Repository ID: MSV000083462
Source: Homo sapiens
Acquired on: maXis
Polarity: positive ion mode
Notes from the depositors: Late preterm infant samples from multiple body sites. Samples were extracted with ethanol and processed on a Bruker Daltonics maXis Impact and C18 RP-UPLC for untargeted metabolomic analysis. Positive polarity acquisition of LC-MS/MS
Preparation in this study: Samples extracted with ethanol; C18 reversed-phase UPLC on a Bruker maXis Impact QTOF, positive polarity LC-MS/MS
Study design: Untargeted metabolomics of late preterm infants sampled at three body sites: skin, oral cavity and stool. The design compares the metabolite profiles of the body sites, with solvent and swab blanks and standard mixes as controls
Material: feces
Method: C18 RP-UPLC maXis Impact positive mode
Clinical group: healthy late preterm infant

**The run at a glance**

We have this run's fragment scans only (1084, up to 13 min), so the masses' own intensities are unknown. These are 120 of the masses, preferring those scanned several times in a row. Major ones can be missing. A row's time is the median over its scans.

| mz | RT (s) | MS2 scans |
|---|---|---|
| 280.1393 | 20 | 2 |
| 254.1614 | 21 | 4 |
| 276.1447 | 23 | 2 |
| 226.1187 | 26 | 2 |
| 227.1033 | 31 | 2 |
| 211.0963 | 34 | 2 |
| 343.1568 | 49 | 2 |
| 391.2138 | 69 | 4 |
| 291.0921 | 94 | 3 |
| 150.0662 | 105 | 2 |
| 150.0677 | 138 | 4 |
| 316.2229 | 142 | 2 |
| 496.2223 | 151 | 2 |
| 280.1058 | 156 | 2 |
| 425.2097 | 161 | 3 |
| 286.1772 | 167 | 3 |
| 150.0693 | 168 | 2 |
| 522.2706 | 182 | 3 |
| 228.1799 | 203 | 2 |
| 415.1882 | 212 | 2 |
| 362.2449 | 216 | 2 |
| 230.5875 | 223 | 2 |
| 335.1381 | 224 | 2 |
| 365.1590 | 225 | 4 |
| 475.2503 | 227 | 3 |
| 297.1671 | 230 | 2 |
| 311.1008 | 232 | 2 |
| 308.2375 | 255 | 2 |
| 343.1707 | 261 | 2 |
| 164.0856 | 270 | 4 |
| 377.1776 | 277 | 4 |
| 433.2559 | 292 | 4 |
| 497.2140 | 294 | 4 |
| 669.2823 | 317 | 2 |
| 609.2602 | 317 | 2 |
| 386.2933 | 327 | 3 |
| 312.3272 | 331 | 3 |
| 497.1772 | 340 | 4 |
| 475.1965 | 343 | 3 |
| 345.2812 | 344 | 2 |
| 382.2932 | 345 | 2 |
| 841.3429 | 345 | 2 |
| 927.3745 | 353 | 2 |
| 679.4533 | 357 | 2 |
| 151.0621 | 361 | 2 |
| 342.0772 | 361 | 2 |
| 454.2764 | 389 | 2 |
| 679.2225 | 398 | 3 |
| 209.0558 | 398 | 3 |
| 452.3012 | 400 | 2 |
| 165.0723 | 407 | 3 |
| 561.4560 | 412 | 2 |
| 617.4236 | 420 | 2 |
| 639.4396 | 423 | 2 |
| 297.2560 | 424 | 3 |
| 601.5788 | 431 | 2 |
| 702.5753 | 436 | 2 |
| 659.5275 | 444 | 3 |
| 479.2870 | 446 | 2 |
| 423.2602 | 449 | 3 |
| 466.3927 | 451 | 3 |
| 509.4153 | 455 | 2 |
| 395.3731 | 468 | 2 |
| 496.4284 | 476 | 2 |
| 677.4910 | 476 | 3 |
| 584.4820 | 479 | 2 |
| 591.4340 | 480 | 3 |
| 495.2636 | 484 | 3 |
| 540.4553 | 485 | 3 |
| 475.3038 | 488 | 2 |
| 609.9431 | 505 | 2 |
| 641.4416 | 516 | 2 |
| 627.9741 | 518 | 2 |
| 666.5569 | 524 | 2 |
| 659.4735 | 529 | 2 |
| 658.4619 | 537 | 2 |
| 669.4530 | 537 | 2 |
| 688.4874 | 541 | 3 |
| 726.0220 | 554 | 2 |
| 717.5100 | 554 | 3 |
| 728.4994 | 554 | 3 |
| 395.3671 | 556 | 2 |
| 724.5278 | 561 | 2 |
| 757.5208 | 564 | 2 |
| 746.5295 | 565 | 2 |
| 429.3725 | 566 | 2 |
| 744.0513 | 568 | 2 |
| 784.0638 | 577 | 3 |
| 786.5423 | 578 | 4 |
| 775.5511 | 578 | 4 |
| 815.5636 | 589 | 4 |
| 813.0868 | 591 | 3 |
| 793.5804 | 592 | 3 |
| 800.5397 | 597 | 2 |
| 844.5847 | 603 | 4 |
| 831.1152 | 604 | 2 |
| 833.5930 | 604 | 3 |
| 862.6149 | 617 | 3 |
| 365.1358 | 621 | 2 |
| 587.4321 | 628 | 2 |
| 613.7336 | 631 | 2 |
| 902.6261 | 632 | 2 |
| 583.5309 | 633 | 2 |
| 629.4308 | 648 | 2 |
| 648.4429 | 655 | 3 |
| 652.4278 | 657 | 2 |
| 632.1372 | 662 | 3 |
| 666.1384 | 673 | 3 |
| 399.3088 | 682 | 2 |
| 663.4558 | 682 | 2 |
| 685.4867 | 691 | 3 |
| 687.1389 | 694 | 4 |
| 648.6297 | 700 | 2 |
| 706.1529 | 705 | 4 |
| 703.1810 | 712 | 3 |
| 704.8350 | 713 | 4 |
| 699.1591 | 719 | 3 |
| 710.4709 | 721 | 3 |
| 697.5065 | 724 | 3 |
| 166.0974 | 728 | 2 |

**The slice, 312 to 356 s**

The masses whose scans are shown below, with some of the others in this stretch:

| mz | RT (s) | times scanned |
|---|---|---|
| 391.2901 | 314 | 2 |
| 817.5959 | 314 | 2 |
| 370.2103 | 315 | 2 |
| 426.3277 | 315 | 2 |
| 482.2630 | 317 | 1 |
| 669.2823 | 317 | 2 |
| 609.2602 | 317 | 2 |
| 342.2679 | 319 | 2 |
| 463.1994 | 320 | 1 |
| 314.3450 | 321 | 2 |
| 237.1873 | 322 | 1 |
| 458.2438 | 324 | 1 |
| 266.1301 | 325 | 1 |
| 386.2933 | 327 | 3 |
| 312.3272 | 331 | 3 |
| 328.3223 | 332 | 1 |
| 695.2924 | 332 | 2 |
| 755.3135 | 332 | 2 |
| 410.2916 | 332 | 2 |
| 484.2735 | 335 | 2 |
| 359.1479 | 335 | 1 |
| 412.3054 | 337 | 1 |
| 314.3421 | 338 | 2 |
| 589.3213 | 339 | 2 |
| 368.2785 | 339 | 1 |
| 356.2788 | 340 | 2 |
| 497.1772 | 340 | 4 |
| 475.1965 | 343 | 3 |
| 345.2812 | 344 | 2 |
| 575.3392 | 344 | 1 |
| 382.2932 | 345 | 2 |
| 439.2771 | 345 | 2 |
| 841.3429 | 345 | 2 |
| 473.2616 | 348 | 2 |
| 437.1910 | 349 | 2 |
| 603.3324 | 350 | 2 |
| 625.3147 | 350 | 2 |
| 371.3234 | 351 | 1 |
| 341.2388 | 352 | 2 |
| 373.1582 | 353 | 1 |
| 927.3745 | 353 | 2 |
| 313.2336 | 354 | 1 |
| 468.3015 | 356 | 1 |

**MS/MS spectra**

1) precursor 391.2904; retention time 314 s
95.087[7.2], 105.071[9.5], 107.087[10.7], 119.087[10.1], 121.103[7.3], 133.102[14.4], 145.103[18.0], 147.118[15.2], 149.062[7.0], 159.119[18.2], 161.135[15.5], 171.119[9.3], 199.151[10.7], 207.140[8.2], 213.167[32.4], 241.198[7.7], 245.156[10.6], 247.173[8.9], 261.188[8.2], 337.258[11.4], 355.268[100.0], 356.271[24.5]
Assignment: Precursor loses 2 H2O to 355.268, 3 H2O to 337.258. Fragments with one fitting formula: 121.103 C9H13+, 107.087 C8H11+, 95.087 C7H11+. Formula candidates: C21H43O4S+ 0.21.

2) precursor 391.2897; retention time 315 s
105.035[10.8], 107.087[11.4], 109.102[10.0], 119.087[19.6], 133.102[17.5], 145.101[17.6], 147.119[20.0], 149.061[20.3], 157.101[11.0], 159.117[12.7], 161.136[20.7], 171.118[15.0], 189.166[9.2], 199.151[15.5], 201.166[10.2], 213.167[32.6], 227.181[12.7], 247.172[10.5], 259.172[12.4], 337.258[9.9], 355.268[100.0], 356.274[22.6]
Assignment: C24H39O4+; most likely C24H38O4 as [M+H]+. No structure assigned. A better scan would help confirm this. Confidence 0.70.
Annotated peaks:
- 259.172 C17H23O2+
- 247.172 C16H23O2+
- 227.181 C17H23+
- 201.166 C15H21+
- 199.151 C15H19+
- 189.166 C14H21+
- 171.118 C13H15+
- 159.117 C12H15+
- 157.101 C12H13+
- 149.061 C9H9O2+
- 147.119 C11H15+
- 145.101 C11H13+
- 133.102 C10H13+
- 119.087 C9H11+
- 109.102 C8H13+
- 107.087 C8H11+
- 105.035 C7H5O+
Chance of each structure:
- CC(CCC(=O)O)C1CCC2C3CC(=O)C4CC(O)CCC4(C)C3CCC12C as [M+H]+ 0.13
- 3beta,7beta-Dihydroxychol-5-en-24-oic Acid, CC(CCC(=O)O)C1CCC2C3C(O)C=C4CC(O)CCC4(C)C3CCC12C as [M+H]+ 0.05
- Muricholic acid, CC(CCC(=O)O)C1CCC2C3C(O)C(O)C4CC(O)CCC4(C)C3CCC12C as [M+H-H2O]+ 0.03
- 12alpha-hydroxy-3-oxo-5beta-cholan-24-oate, CC(CCC(=O)O)C1CCC2C3CCC4CC(=O)CCC4(C)C3CC(O)C12C as [M+H]+ 0.03
- not listed 0.76

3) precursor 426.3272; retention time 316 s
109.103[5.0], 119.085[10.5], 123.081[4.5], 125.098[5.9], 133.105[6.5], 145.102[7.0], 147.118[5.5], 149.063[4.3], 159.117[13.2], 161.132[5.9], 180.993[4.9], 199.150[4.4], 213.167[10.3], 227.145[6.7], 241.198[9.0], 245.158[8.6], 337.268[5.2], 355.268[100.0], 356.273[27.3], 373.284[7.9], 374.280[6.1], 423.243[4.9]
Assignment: Ion formula probably C24H44NO5+. A better scan would help confirm this. Confidence 0.84.
Annotated peaks:
- 227.145 C16H19O+
- 199.150 C15H19+
- 161.132 C12H17+
- 159.117 C12H15+
- 147.118 C11H15+
- 145.102 C11H13+
- 125.098 C8H13O+
- 123.081 C8H11O+
- 119.085 C9H11+
- 109.103 C8H13+

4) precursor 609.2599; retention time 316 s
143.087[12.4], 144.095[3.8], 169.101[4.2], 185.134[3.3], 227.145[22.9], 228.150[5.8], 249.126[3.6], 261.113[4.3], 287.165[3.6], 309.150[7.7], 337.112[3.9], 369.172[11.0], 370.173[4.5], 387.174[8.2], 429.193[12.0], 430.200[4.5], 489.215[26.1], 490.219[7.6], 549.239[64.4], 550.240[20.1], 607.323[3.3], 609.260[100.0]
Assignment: C28H42NaO13+; most likely C28H42O13 as [M+Na]+. No structure assigned. A better scan would help confirm this. Confidence 0.89.
Annotated peaks:
- 609.260 C28H42NaO13+ (precursor)
- 549.239 C28H37O11+
- 429.193 C22H30NaO7+
- 387.174 C20H28NaO6+
- 369.172 C20H26NaO5+
- 227.145 C16H19O+
- 185.134 C14H17+
- 169.101 C13H13+
- 143.087 C11H11+

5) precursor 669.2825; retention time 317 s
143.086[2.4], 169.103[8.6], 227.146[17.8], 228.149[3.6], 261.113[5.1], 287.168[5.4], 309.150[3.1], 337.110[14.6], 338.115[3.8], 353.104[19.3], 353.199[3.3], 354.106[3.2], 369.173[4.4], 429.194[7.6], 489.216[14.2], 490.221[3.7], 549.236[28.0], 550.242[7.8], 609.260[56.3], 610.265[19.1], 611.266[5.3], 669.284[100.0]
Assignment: Precursor loses C2H4O2 to 609.260, C6H12O6 to 489.216.

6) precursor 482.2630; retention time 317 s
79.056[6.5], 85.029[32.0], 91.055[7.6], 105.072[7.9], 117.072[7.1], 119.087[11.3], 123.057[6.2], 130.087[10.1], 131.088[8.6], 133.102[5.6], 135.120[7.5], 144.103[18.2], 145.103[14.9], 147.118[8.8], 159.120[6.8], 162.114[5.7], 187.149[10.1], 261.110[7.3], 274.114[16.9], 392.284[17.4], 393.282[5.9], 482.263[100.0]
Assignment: Fragments with one fitting formula: 85.029 C4H5O2+, 79.056 C6H7+.

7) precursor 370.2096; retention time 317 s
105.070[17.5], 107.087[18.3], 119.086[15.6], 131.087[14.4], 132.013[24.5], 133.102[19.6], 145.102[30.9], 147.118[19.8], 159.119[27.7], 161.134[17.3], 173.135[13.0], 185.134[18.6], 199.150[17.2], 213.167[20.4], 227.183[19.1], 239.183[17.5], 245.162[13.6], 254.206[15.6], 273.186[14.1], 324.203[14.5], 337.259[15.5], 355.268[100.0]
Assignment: C19H32NO4S+; most likely C19H31NO4S as [M+H]+. No structure assigned. A better scan would help confirm this. Confidence 0.74.
Annotated peaks:
- 324.203 C18H30NO2S+ (CH2O2 lost)
- 227.183 C14H27S+
- 213.167 C13H25S+
- 173.135 C10H21S+
- 159.119 C12H15+
- 147.118 C11H15+
- 145.102 C11H13+
- 133.102 C10H13+
- 132.013 C4H6NO2S+
- 119.086 C9H11+
- 107.087 C8H11+
- 105.070 C8H9+

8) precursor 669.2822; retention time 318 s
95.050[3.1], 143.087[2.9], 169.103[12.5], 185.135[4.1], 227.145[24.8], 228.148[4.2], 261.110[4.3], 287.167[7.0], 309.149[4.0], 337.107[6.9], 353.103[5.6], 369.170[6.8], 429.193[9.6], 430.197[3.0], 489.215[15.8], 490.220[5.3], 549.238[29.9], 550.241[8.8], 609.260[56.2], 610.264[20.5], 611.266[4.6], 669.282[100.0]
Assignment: Ion formula probably C30H46NaO15+. A better scan would help confirm this. Confidence 0.68.
Annotated peaks:
- 669.282 C30H46NaO15+ (precursor)
- 369.170 C20H26NaO5+
- 287.167 C18H23O3+
- 227.145 C16H19O+
- 185.135 C14H17+
- 169.103 C13H13+
- 143.087 C11H11+
- 95.050 C6H7O+

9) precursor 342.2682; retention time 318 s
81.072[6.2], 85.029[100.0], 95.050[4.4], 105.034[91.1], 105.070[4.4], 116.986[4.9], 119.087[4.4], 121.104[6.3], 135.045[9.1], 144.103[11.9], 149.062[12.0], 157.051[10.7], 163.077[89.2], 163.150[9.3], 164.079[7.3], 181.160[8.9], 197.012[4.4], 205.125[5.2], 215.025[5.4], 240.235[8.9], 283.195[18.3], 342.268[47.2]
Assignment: Tentatively the lipid CAR 12:1 (C19H36NO4, [M]+). Confidence 0.61.
Annotated peaks:
- 342.268 C19H36NO4+ (precursor)
- 240.235 C15H30NO+
- 181.160 C12H21O+
- 163.077 C10H11O2+
- 157.051 C7H9O4+
- 149.062 C9H9O2+
- 144.103 C7H14NO2+
- 135.045 C8H7O2+
- 119.087 C9H11+
- 105.070 C8H9+
- 105.034 C7H5O+
- 95.050 C6H7O+
- 85.029 C4H5O2+

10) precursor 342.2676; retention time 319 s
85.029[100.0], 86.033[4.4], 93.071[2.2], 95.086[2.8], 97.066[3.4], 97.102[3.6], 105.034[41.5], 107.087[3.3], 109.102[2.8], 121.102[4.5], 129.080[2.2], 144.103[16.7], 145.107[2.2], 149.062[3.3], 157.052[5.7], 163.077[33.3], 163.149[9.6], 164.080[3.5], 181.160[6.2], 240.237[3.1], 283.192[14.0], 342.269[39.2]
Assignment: Tentatively the lipid CAR 12:1 (C19H36NO4, [M]+). Confidence 0.63.
Annotated peaks:
- 342.269 C19H36NO4+ (precursor)
- 283.192 C16H27O4+ (C3H9N lost)
- 181.160 C12H21O+
- 163.149 C12H19+
- 163.077 C10H11O2+
- 144.103 C7H14NO2+
- 121.102 C9H13+
- 105.034 C7H5O+
- 85.029 C4H5O2+

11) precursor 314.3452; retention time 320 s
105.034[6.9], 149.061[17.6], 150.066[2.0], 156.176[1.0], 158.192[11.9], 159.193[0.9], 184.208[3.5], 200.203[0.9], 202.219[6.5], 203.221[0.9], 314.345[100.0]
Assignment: Fragments with one fitting formula: 158.192 C10H24N+, 156.176 C10H22N+.

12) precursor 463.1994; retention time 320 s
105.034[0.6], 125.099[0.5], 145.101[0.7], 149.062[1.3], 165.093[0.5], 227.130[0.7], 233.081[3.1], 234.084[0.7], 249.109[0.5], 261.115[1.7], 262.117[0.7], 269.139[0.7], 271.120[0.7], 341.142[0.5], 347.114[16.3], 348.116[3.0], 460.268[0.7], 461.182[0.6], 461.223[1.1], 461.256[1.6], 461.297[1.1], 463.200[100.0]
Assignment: Ion formula probably C22H32NaO9+. A better scan would help confirm this. Confidence 0.74.
Annotated peaks:
- 463.200 C22H32NaO9+ (precursor)
- 347.114 C16H20NaO7+
- 271.120 C13H19O6+
- 261.115 C15H17O4+
- 227.130 C12H19O4+

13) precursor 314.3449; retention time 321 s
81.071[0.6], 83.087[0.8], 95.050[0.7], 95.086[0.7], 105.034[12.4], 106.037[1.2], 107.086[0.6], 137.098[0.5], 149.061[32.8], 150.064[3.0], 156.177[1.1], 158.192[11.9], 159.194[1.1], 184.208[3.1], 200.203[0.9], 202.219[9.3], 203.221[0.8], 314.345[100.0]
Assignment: Ion formula probably C20H44NO+. A better scan would help confirm this.

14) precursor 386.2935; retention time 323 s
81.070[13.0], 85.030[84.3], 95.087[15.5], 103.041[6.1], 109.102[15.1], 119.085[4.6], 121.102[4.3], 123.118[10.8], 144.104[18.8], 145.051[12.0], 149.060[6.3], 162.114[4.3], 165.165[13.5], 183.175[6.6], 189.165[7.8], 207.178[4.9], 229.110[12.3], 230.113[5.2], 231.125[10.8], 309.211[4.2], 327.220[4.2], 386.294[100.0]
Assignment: Tentatively the lipid CAR 14:1;O (C21H39NO5, [M+H]+). A better scan would help confirm this. Confidence 0.67.
Annotated peaks:
- 386.294 C21H40NO5+ (precursor)
- 327.220 C18H31O5+ (C3H9N lost)
- 231.125 C11H19O5+
- 229.110 C11H17O5+
- 189.165 C14H21+
- 183.175 C12H23O+
- 165.165 C12H21+
- 162.114 C7H16NO3+
- 149.060 C9H9O2+
- 145.051 C6H9O4+
- 144.104 C7H14NO2+
- 123.118 C9H15+
- 121.102 C9H13+
- 119.085 C9H11+
- 109.102 C8H13+
- 103.041 C4H7O3+
- 95.087 C7H11+
- 85.030 C4H5O2+
- 81.070 C6H9+

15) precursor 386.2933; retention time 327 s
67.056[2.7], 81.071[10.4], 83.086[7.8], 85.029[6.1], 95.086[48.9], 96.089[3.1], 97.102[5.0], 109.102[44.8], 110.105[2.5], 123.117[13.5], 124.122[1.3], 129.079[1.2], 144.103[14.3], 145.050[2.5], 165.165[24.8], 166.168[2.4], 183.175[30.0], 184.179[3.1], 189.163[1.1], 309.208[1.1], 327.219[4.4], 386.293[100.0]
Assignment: C21H40NO5+; most likely C21H39NO5 as [M+H]+. No structure assigned. Confidence 0.85.
Annotated peaks:
- 386.293 C21H40NO5+ (precursor)
- 327.219 C18H31O5+ (C3H9N lost)
- 183.175 C12H23O+
- 165.165 C12H21+
- 145.050 C6H9O4+
- 144.103 C7H14NO2+
- 123.117 C9H15+
- 109.102 C8H13+
- 97.102 C7H13+
- 95.086 C7H11+
- 85.029 C4H5O2+
- 83.086 C6H11+
- 81.071 C6H9+
- 67.056 C5H7+

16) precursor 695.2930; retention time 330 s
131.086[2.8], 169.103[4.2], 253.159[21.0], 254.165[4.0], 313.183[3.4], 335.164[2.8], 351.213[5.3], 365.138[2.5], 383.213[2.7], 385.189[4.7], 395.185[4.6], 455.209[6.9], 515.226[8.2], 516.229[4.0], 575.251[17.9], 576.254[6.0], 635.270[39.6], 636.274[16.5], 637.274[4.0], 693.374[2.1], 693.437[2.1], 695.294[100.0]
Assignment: C32H48NaO15+; most likely C32H48O15 as [M+Na]+. No structure assigned. A better scan would help confirm this. Confidence 0.72.
Annotated peaks:
- 695.294 C32H48NaO15+ (precursor)
- 635.270 C30H44NaO13+ (C2H4O2 lost)
- 515.226 C26H36NaO9+
- 385.189 C19H29O8+
- 169.103 C13H13+
- 131.086 C10H11+

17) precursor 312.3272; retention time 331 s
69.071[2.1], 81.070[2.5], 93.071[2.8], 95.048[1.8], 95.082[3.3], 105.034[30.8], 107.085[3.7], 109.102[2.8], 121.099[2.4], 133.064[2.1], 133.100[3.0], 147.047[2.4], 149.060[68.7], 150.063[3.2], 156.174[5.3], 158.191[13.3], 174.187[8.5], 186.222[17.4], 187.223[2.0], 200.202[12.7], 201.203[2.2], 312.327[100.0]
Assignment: Fragments with one fitting formula: 174.187 C10H24NO+, 158.191 C10H24N+, 156.174 C10H22N+.

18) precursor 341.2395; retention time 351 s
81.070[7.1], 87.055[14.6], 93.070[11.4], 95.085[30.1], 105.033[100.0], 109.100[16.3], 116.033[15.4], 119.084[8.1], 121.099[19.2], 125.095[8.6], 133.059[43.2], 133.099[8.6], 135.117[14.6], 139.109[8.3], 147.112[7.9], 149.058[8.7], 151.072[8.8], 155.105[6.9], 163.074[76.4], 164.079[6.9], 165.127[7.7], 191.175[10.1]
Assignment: Fragments with one fitting formula: 116.033 C4H6NO3+, 87.055 C3H7N2O+.

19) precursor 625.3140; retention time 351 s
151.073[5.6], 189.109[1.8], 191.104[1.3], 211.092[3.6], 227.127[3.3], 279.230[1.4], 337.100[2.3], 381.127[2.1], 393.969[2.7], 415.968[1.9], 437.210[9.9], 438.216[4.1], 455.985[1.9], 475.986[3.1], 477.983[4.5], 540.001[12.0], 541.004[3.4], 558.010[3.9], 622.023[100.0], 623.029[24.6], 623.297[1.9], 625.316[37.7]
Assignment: Ion formula probably C30H50NaO12+. A better scan would help confirm this. Much of the strong signal is not assigned to this ion.

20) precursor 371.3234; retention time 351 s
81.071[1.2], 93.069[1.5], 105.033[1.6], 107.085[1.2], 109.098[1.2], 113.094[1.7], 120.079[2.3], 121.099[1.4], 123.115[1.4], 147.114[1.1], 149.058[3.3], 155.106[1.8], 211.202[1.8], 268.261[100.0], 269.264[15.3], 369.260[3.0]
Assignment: Ion formula probably C21H43N2O3+. A better scan would help confirm this. Much of the strong signal is not assigned to this ion.

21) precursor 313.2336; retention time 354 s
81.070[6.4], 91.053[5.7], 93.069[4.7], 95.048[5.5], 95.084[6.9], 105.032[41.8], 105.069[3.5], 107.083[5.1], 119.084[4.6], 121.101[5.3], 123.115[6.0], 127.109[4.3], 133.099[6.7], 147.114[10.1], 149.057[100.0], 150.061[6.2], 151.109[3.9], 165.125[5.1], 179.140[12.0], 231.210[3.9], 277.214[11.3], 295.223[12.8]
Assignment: Composition C18H33O4+; not identified further. A better scan would help confirm this. Much of the strong signal is not assigned to this ion.

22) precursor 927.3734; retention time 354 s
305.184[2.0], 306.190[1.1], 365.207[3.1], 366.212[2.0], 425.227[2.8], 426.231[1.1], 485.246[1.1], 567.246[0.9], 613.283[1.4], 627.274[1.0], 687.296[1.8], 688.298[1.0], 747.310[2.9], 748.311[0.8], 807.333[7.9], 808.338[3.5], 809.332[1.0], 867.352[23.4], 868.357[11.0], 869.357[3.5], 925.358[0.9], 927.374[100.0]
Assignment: Precursor loses C2H4O2 to 867.352, C6H12O6 to 747.310.

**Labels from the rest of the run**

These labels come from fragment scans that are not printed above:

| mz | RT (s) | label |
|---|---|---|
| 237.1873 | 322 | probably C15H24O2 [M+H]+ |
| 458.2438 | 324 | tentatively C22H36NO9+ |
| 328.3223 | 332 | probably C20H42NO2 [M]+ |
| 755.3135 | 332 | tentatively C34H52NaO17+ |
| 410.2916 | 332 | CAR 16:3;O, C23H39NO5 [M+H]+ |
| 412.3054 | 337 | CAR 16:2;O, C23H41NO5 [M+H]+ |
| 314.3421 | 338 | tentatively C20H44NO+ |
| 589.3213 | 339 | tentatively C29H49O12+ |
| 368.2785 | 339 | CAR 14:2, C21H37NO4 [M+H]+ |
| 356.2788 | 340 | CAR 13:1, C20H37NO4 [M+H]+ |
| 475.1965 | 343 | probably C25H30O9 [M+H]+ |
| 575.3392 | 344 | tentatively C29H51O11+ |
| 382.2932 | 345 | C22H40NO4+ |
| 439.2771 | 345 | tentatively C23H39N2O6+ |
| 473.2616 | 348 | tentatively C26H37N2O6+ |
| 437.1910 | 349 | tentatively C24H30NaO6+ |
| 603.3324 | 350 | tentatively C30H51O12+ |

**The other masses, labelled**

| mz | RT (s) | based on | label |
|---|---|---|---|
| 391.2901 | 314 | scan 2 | probably C24H38O4 [M+H]+ |
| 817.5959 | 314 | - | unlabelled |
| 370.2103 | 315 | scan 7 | probably C19H31NO4S [M+H]+ |
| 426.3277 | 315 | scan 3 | tentatively C24H44NO5+ |
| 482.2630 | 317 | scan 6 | unlabelled |
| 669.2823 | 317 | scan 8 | tentatively C30H46NaO15+ |
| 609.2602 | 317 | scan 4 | probably C28H42O13 [M+Na]+ |
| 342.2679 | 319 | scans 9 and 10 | tentatively CAR 12:1, C19H36NO4 [M]+ |
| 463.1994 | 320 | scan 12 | tentatively C22H32NaO9+ |
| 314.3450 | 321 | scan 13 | tentatively C20H44NO+ |
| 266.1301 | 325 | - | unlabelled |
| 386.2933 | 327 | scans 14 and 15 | tentatively CAR 14:1;O, C21H39NO5 [M+H]+ |
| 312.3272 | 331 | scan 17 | unlabelled |
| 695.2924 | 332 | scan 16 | probably C32H48O15 [M+Na]+ |
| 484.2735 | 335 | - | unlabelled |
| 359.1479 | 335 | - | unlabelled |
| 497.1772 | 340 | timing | probably [M+Na]+ of the molecule that gives 475.1965 (C25H30O9) |
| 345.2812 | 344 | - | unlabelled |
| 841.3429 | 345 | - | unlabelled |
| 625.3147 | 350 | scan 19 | tentatively C30H50NaO12+ (the spectrum may be mixed) |
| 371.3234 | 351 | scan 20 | tentatively C21H43N2O3+ (the spectrum may be mixed) |
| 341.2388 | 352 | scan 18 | unlabelled |
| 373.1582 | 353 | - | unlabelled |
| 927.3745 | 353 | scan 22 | unlabelled |
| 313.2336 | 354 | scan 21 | probably C18H33O4+ (the spectrum may be mixed) |
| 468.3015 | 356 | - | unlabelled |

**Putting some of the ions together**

- At 343 s, 2 masses probably come from one molecule, C25H30O9: 475.1965 [M+H]+ and 497.1772 [M+Na]+.